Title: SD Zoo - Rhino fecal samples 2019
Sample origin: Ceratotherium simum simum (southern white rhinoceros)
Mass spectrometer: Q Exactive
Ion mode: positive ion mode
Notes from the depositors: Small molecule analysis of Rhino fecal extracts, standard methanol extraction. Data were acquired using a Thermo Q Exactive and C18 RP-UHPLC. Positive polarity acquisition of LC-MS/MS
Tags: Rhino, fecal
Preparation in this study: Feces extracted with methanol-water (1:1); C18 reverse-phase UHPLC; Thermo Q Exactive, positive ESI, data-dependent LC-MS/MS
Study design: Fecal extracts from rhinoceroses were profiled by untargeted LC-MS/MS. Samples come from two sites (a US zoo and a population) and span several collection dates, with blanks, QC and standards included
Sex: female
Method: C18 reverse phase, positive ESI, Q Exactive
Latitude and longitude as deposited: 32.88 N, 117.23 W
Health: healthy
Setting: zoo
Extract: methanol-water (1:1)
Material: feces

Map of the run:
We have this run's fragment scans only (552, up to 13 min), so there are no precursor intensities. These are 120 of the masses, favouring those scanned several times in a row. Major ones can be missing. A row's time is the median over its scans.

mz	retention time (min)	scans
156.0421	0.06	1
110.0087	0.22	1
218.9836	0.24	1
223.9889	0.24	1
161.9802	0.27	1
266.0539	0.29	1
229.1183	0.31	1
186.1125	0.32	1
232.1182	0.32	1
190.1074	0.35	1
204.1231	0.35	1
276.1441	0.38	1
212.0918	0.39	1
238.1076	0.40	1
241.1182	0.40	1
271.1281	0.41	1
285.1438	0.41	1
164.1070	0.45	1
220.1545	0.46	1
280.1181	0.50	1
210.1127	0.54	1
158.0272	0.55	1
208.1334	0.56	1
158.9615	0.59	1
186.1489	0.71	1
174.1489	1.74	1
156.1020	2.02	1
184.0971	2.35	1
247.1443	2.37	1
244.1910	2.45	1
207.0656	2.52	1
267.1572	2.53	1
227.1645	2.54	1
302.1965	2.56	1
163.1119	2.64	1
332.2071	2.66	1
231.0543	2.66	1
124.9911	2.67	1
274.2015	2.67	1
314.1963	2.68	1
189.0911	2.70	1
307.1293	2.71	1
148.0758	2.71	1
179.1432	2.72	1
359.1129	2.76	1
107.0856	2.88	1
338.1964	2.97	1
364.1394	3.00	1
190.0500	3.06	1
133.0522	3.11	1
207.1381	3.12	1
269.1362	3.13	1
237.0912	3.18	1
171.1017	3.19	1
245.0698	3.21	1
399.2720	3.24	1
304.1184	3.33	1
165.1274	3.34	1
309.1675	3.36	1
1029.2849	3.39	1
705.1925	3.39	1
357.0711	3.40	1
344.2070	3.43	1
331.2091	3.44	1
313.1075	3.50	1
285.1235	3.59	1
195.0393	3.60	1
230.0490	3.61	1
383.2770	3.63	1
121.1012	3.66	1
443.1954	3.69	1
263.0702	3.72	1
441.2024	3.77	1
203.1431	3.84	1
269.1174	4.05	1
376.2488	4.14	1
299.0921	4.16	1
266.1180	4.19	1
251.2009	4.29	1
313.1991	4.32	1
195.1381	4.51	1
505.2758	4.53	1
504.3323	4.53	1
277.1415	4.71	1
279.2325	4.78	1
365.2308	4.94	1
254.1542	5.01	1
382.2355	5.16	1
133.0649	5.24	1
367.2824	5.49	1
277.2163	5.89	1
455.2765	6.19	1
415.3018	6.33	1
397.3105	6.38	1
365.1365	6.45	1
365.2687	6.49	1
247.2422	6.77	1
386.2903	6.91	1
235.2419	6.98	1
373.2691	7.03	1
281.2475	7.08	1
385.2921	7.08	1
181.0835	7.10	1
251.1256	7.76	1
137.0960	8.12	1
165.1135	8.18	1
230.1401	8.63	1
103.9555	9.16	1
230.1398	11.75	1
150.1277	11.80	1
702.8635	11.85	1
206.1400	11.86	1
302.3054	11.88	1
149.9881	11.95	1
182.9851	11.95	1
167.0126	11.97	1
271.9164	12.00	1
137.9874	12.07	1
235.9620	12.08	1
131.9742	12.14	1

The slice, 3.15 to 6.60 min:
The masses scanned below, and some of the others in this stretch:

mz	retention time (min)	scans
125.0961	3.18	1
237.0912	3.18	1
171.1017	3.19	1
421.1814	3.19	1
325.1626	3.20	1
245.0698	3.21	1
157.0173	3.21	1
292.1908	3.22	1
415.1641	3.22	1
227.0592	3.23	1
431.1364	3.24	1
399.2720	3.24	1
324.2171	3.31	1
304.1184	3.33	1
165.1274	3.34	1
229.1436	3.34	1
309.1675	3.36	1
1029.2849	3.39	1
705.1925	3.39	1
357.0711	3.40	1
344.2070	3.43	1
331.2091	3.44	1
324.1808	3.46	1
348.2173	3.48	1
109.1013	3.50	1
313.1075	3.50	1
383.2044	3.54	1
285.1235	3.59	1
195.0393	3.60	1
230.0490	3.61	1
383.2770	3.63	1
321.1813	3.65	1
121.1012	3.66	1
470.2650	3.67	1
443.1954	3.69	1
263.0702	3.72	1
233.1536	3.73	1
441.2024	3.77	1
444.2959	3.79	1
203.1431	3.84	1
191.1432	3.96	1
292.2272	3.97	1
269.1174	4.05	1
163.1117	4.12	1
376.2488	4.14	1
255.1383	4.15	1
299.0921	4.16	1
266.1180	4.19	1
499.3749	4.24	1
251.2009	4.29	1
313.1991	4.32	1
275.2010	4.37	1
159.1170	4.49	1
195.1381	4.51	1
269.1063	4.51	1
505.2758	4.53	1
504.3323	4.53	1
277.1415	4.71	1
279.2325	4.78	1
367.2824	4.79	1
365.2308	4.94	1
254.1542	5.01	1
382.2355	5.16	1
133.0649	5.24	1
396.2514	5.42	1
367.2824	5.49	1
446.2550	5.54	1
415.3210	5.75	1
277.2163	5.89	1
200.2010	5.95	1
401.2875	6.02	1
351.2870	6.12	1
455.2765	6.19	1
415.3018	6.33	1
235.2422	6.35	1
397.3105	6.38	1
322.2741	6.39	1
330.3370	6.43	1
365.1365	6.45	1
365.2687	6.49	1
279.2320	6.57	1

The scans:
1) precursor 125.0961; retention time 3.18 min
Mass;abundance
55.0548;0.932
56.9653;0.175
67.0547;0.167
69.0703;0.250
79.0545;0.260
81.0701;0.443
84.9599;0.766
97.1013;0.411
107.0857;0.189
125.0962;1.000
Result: Precursor loses H2O to 107.0857, CO to 97.1013, C2H6O to 79.0545. Assigned product ions: 97.1013 C7H13+, 81.0701 C6H9+, 55.0548 C4H7+. C8H13O+; most likely C8H12O as [M+H]+. No structure assigned.

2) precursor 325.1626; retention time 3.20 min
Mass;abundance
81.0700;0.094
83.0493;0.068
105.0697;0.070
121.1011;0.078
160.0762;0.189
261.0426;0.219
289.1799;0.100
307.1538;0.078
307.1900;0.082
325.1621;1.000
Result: Best ion formula, uncertain: C15H26NaO6+. This scan alone may not settle the call.

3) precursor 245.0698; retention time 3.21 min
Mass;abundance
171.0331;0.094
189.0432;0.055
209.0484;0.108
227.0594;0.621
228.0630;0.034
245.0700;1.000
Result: Reads as metal adduct ion.

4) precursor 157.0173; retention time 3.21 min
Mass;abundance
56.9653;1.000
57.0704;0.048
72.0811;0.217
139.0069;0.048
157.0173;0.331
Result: Reads as inorganic or metal-containing ion.

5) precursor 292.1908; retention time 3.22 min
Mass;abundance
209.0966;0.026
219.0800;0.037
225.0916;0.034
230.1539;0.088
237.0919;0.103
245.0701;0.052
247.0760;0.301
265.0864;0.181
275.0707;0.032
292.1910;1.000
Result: No formula scored well. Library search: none.

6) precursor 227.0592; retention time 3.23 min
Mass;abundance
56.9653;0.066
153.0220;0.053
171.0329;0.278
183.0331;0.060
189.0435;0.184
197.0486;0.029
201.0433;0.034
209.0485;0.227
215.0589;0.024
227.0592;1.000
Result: Reads as metal adduct ion.

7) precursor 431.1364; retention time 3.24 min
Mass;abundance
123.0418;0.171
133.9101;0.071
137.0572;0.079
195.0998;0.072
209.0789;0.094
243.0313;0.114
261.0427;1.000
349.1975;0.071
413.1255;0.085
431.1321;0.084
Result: Candidate ion formulas, none certain: C18H24N4NaO5S+ 0.12. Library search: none.

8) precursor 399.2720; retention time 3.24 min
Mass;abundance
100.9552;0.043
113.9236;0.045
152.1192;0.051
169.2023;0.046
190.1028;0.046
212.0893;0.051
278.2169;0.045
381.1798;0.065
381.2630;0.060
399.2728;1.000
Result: Best ion formula, uncertain: C20H40NaO6+. This scan alone may not settle the call.

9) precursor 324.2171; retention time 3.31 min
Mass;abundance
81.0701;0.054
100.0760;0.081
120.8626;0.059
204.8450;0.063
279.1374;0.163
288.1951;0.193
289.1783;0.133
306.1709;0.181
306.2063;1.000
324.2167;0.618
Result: Precursor loses H2O to 306.2063, 2 H2O to 288.1951. Assigned ions: 306.2063 C18H28NO3+, 100.0760 C5H10NO+, 81.0701 C6H9+. C18H30NO4+; most likely C18H29NO4 as [M+H]+. No structure assigned.

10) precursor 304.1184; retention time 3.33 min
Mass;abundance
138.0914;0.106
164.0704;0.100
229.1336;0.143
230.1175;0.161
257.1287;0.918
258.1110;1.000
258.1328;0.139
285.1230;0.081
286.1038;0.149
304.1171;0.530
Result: Precursor loses C2H2O3 to 230.1175. Small ions: 138.0914 C8H12NO+. No formula scored well. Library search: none.

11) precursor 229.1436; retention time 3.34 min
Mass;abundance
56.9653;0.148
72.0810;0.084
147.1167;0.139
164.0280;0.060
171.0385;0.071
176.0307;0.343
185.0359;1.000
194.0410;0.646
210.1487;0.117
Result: Best ion formula, uncertain: C12H21O4+. This ion alone may not settle the call. Some main peaks are unassigned, so the spectrum may be mixed.

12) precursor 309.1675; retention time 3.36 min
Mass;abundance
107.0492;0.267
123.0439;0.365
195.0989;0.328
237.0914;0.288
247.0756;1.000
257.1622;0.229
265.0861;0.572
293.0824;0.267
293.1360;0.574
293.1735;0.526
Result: Small ions: 123.0439 C7H7O2+, 107.0492 C7H7O+. No formula scored well. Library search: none.

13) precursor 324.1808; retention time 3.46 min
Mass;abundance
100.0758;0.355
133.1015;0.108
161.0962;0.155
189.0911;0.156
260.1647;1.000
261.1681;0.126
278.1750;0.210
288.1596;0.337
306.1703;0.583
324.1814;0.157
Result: Peaks explained: 306.1703 C17H24NO4+, 260.1647 C16H22NO2+, 100.0758 C5H10NO+. The ion is C17H26NO5+.

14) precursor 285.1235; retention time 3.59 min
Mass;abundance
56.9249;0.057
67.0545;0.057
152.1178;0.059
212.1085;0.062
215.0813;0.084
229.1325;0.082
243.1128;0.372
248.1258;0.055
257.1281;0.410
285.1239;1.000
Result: The ion is C16H17N2O3+. This ion alone may not settle the call.

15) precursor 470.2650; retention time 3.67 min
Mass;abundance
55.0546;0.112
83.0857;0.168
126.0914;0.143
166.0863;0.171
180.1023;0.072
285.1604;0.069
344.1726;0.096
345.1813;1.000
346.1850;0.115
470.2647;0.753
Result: The ion is C26H36N3O5+. Possibly formed in the source.

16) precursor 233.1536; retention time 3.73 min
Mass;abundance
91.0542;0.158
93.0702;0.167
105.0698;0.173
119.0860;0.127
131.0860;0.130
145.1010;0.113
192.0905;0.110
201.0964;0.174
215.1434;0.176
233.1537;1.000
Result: Fragment formulas: 215.1434 C15H19O+, 131.0860 C10H11+, 119.0860 C9H11+, 105.0698 C8H9+, 93.0702 C7H9+, 91.0542 C7H7+. The ion is C15H21O2+.
Possible structures for C15H20O2 [M+H]+ (probability):
- Isovelleral, CC1(C)CC2C=C(C=O)C3(C=O)CC3(C)C2C1: 13%
- Helenine, C=C1C(=O)OC2CC3(C)CCCC(C)C3=CC12: 10%
- Cc1coc2c1CC1(C)C(C)CCC(=O)C1C2: 3%
- other: 74%

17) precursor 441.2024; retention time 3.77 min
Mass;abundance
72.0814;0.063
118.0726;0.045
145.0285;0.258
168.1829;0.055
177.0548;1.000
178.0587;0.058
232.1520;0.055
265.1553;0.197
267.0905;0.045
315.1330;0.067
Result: Best structure, with high confidence: Diferuloyl putrescine, COc1cc(C=CC(=O)NCCCCNC(=O)C=Cc2ccc(O)c(OC)c2)ccc1O (C24H28N2O6, [M+H]+). Class: Cinnamic acids and derivatives.
Possible structures for C24H28N2O6 [M+H]+ (probability):
- Diferuloyl putrescine, COc1cc(C=CC(=O)NCCCCNC(=O)C=Cc2ccc(O)c(OC)c2)ccc1O: 93%
- other: 7%

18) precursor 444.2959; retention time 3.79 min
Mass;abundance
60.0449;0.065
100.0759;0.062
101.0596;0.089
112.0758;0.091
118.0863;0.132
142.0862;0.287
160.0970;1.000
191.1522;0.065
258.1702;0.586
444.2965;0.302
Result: Assigned product ions: 258.1702 C13H24NO4+, 160.0970 C7H14NO3+, 142.0862 C7H12NO2+. Best ion formula, uncertain: C23H42NO7+.

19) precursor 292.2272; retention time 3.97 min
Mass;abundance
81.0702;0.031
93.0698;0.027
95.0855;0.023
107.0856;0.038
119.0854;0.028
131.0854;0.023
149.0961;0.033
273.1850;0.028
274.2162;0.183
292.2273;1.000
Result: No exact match. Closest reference: FA 18:2;O3 ([M+H-2H2O]+ 293.2111), shifted by -0.9840 (+HN -O). 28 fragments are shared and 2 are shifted. Ion formula C18H30NO2+. Treat the relationship as a lead only.

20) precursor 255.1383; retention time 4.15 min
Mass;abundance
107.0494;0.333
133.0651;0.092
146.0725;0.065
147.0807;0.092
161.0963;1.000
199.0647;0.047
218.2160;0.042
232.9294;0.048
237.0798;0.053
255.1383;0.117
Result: The ion is C17H19O2+.
Possible structures for C17H18O2 [M+H]+ (probability):
- 4-[1-(4-hydroxyphenyl)cyclopentyl]phenol, Oc1ccc(C2(c3ccc(O)cc3)CCCC2)cc1: 14%
- other: 86%

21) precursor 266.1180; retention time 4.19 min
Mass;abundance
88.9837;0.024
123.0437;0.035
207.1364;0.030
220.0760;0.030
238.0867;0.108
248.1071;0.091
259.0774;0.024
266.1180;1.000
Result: Peaks explained: 248.1071 C17H14NO+, 238.0867 C15H12NO2+, 220.0760 C15H10NO+, 123.0437 C7H7O2+. The ion is C17H16NO2+.

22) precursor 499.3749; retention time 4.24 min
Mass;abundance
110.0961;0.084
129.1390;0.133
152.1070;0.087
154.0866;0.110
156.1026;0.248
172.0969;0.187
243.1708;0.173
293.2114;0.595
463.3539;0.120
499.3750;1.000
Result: Assigned ions: 293.2114 C18H29O3+, 156.1026 C8H14NO2+. The ion is C27H51N2O6+.

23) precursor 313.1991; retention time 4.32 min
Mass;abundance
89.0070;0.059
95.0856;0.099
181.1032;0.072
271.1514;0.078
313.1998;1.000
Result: C15H30NaO5+; most likely C15H30O5 as [M+Na]+. No structure assigned. This ion alone may not settle the call.

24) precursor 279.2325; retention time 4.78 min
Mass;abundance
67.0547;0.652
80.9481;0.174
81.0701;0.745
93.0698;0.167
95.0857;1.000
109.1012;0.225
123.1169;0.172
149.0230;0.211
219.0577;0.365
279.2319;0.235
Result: Fragment formulas: 95.0857 C7H11+, 81.0701 C6H9+. The ion is C18H31O2+.

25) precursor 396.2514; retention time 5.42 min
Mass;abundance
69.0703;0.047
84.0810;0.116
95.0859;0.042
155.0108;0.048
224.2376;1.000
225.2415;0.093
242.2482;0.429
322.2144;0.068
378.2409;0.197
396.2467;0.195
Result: Level 3: related to LPE O-16:1, with -C3H6 (-42.0470 Da). 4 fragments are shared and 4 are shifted. Ion C18H39NO6P+, neutral C18H38NO6P. Probably C3H6 fewer (shorter chain); the site is not known. Treat the relationship as a lead only.

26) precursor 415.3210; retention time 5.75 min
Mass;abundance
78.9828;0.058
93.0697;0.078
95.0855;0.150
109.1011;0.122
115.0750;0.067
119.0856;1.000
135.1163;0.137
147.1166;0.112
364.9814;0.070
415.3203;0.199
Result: The ion is C27H43O3+.

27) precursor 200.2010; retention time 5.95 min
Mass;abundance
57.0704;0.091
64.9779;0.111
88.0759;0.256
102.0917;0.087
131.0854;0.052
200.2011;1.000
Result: C12H26NO+; most likely C12H25NO as [M+H]+. No structure assigned.
Possible structures for C12H25NO [M+H]+ (probability):
- Dodecanamide, CCCCCCCCCCCC(N)=O: 42%
- N-octylbutanamide, CCCCCCCCNC(=O)CCC: 4%
- other: 54%

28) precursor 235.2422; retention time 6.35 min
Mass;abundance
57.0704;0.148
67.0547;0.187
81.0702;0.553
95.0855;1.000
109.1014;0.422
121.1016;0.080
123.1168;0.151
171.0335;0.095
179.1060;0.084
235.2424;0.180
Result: Assigned product ions: 123.1168 C9H15+, 109.1014 C8H13+, 95.0855 C7H11+, 81.0702 C6H9+, 67.0547 C5H7+, 57.0704 C4H9+. The ion is C17H31+.
Possible structures (probability):
- heptadeca-8,10-dien-7-ol, CCCCCCC=CC=CC(O)CCCCCC as [M+H-H2O]+: 7%
- heptadeca-9,11-dien-8-ol, CCCCCC=CC=CC(O)CCCCCCC as [M+H-H2O]+: 7%
- heptadeca-7,9-dien-6-ol, CCCCCCCC=CC=CC(O)CCCCC as [M+H-H2O]+: 7%
- 3Z,6Z,9Z-Heptadecatriene, CCC=CCC=CCC=CCCCCCCC as [M+H]+: 7%
- other: 72%

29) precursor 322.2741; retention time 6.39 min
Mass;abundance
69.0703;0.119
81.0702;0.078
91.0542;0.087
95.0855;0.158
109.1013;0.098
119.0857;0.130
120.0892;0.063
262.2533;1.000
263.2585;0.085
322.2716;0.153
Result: Fragment formulas: 262.2533 C18H32N+, 95.0855 C7H11+. The ion is C20H36NO2+.

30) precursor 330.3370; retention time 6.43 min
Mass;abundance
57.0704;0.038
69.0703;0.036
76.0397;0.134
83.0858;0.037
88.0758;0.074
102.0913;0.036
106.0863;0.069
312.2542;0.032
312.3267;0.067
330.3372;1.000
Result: Fragment formulas: 312.3267 C20H42NO+, 57.0704 C4H9+. The ion is C20H44NO2+.

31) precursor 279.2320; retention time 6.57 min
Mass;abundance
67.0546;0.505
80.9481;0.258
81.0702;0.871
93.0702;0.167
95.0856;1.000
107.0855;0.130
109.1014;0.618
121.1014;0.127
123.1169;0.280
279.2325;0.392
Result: The ion is C18H31O2+. Class: Fatty Acyls.

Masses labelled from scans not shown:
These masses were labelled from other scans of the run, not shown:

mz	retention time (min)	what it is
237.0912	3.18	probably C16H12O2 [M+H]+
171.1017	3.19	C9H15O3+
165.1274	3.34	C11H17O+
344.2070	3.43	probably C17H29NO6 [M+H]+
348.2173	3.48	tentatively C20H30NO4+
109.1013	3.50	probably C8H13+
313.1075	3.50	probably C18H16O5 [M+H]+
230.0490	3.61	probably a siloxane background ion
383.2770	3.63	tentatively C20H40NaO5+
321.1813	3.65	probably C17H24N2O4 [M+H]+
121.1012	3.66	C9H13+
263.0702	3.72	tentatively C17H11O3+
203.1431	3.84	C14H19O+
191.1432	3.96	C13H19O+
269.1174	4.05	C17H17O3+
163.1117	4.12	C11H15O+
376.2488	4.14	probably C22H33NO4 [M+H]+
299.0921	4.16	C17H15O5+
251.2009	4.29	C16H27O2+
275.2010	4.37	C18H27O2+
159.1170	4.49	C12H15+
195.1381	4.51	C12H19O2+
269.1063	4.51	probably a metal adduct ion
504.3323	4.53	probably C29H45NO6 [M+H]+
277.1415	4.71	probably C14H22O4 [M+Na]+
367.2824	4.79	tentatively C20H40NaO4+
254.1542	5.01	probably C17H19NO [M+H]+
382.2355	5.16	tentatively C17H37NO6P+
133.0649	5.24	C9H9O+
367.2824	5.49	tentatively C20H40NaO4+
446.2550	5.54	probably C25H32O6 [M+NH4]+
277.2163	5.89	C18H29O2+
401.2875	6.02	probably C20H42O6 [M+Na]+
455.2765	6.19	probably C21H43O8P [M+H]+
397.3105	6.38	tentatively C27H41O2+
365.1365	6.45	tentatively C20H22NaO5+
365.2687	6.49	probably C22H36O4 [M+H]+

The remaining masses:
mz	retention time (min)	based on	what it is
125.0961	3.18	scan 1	probably C8H12O [M+H]+
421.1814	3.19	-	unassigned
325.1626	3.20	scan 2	tentatively C15H26NaO6+
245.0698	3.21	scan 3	probably a metal adduct ion
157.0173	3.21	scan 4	probably an inorganic or metal-containing ion
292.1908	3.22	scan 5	unassigned
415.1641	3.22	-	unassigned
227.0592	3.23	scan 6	probably a metal adduct ion
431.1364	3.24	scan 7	unassigned
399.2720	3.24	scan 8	tentatively C20H40NaO6+
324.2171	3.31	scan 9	probably C18H29NO4 [M+H]+
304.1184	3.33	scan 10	unassigned
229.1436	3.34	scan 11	tentatively C12H21O4+ (the spectrum may be mixed)
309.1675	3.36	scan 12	unassigned
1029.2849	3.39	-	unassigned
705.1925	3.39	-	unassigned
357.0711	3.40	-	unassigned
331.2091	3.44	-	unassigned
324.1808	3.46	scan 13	C17H26NO5+
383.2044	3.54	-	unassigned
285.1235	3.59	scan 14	probably C16H17N2O3+
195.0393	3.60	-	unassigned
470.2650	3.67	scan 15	probably C26H36N3O5+
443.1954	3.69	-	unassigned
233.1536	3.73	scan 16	C15H21O2+
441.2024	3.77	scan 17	Diferuloyl putrescine, C24H28N2O6 [M+H]+
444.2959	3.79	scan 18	tentatively C23H42NO7+
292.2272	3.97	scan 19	C18H30NO2+
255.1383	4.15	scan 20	C17H19O2+
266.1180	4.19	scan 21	C17H16NO2+
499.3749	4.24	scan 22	C27H51N2O6+
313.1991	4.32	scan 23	probably C15H30O5 [M+Na]+
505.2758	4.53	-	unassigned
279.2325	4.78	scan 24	C18H31O2+
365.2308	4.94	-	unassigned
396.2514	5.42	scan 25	C18H39NO6P+
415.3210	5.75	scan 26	C27H43O3+
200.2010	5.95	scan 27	probably C12H25NO [M+H]+
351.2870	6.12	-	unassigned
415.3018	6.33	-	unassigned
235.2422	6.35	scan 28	C17H31+
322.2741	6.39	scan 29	C20H36NO2+
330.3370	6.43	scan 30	C20H44NO2+
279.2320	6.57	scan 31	C18H31O2+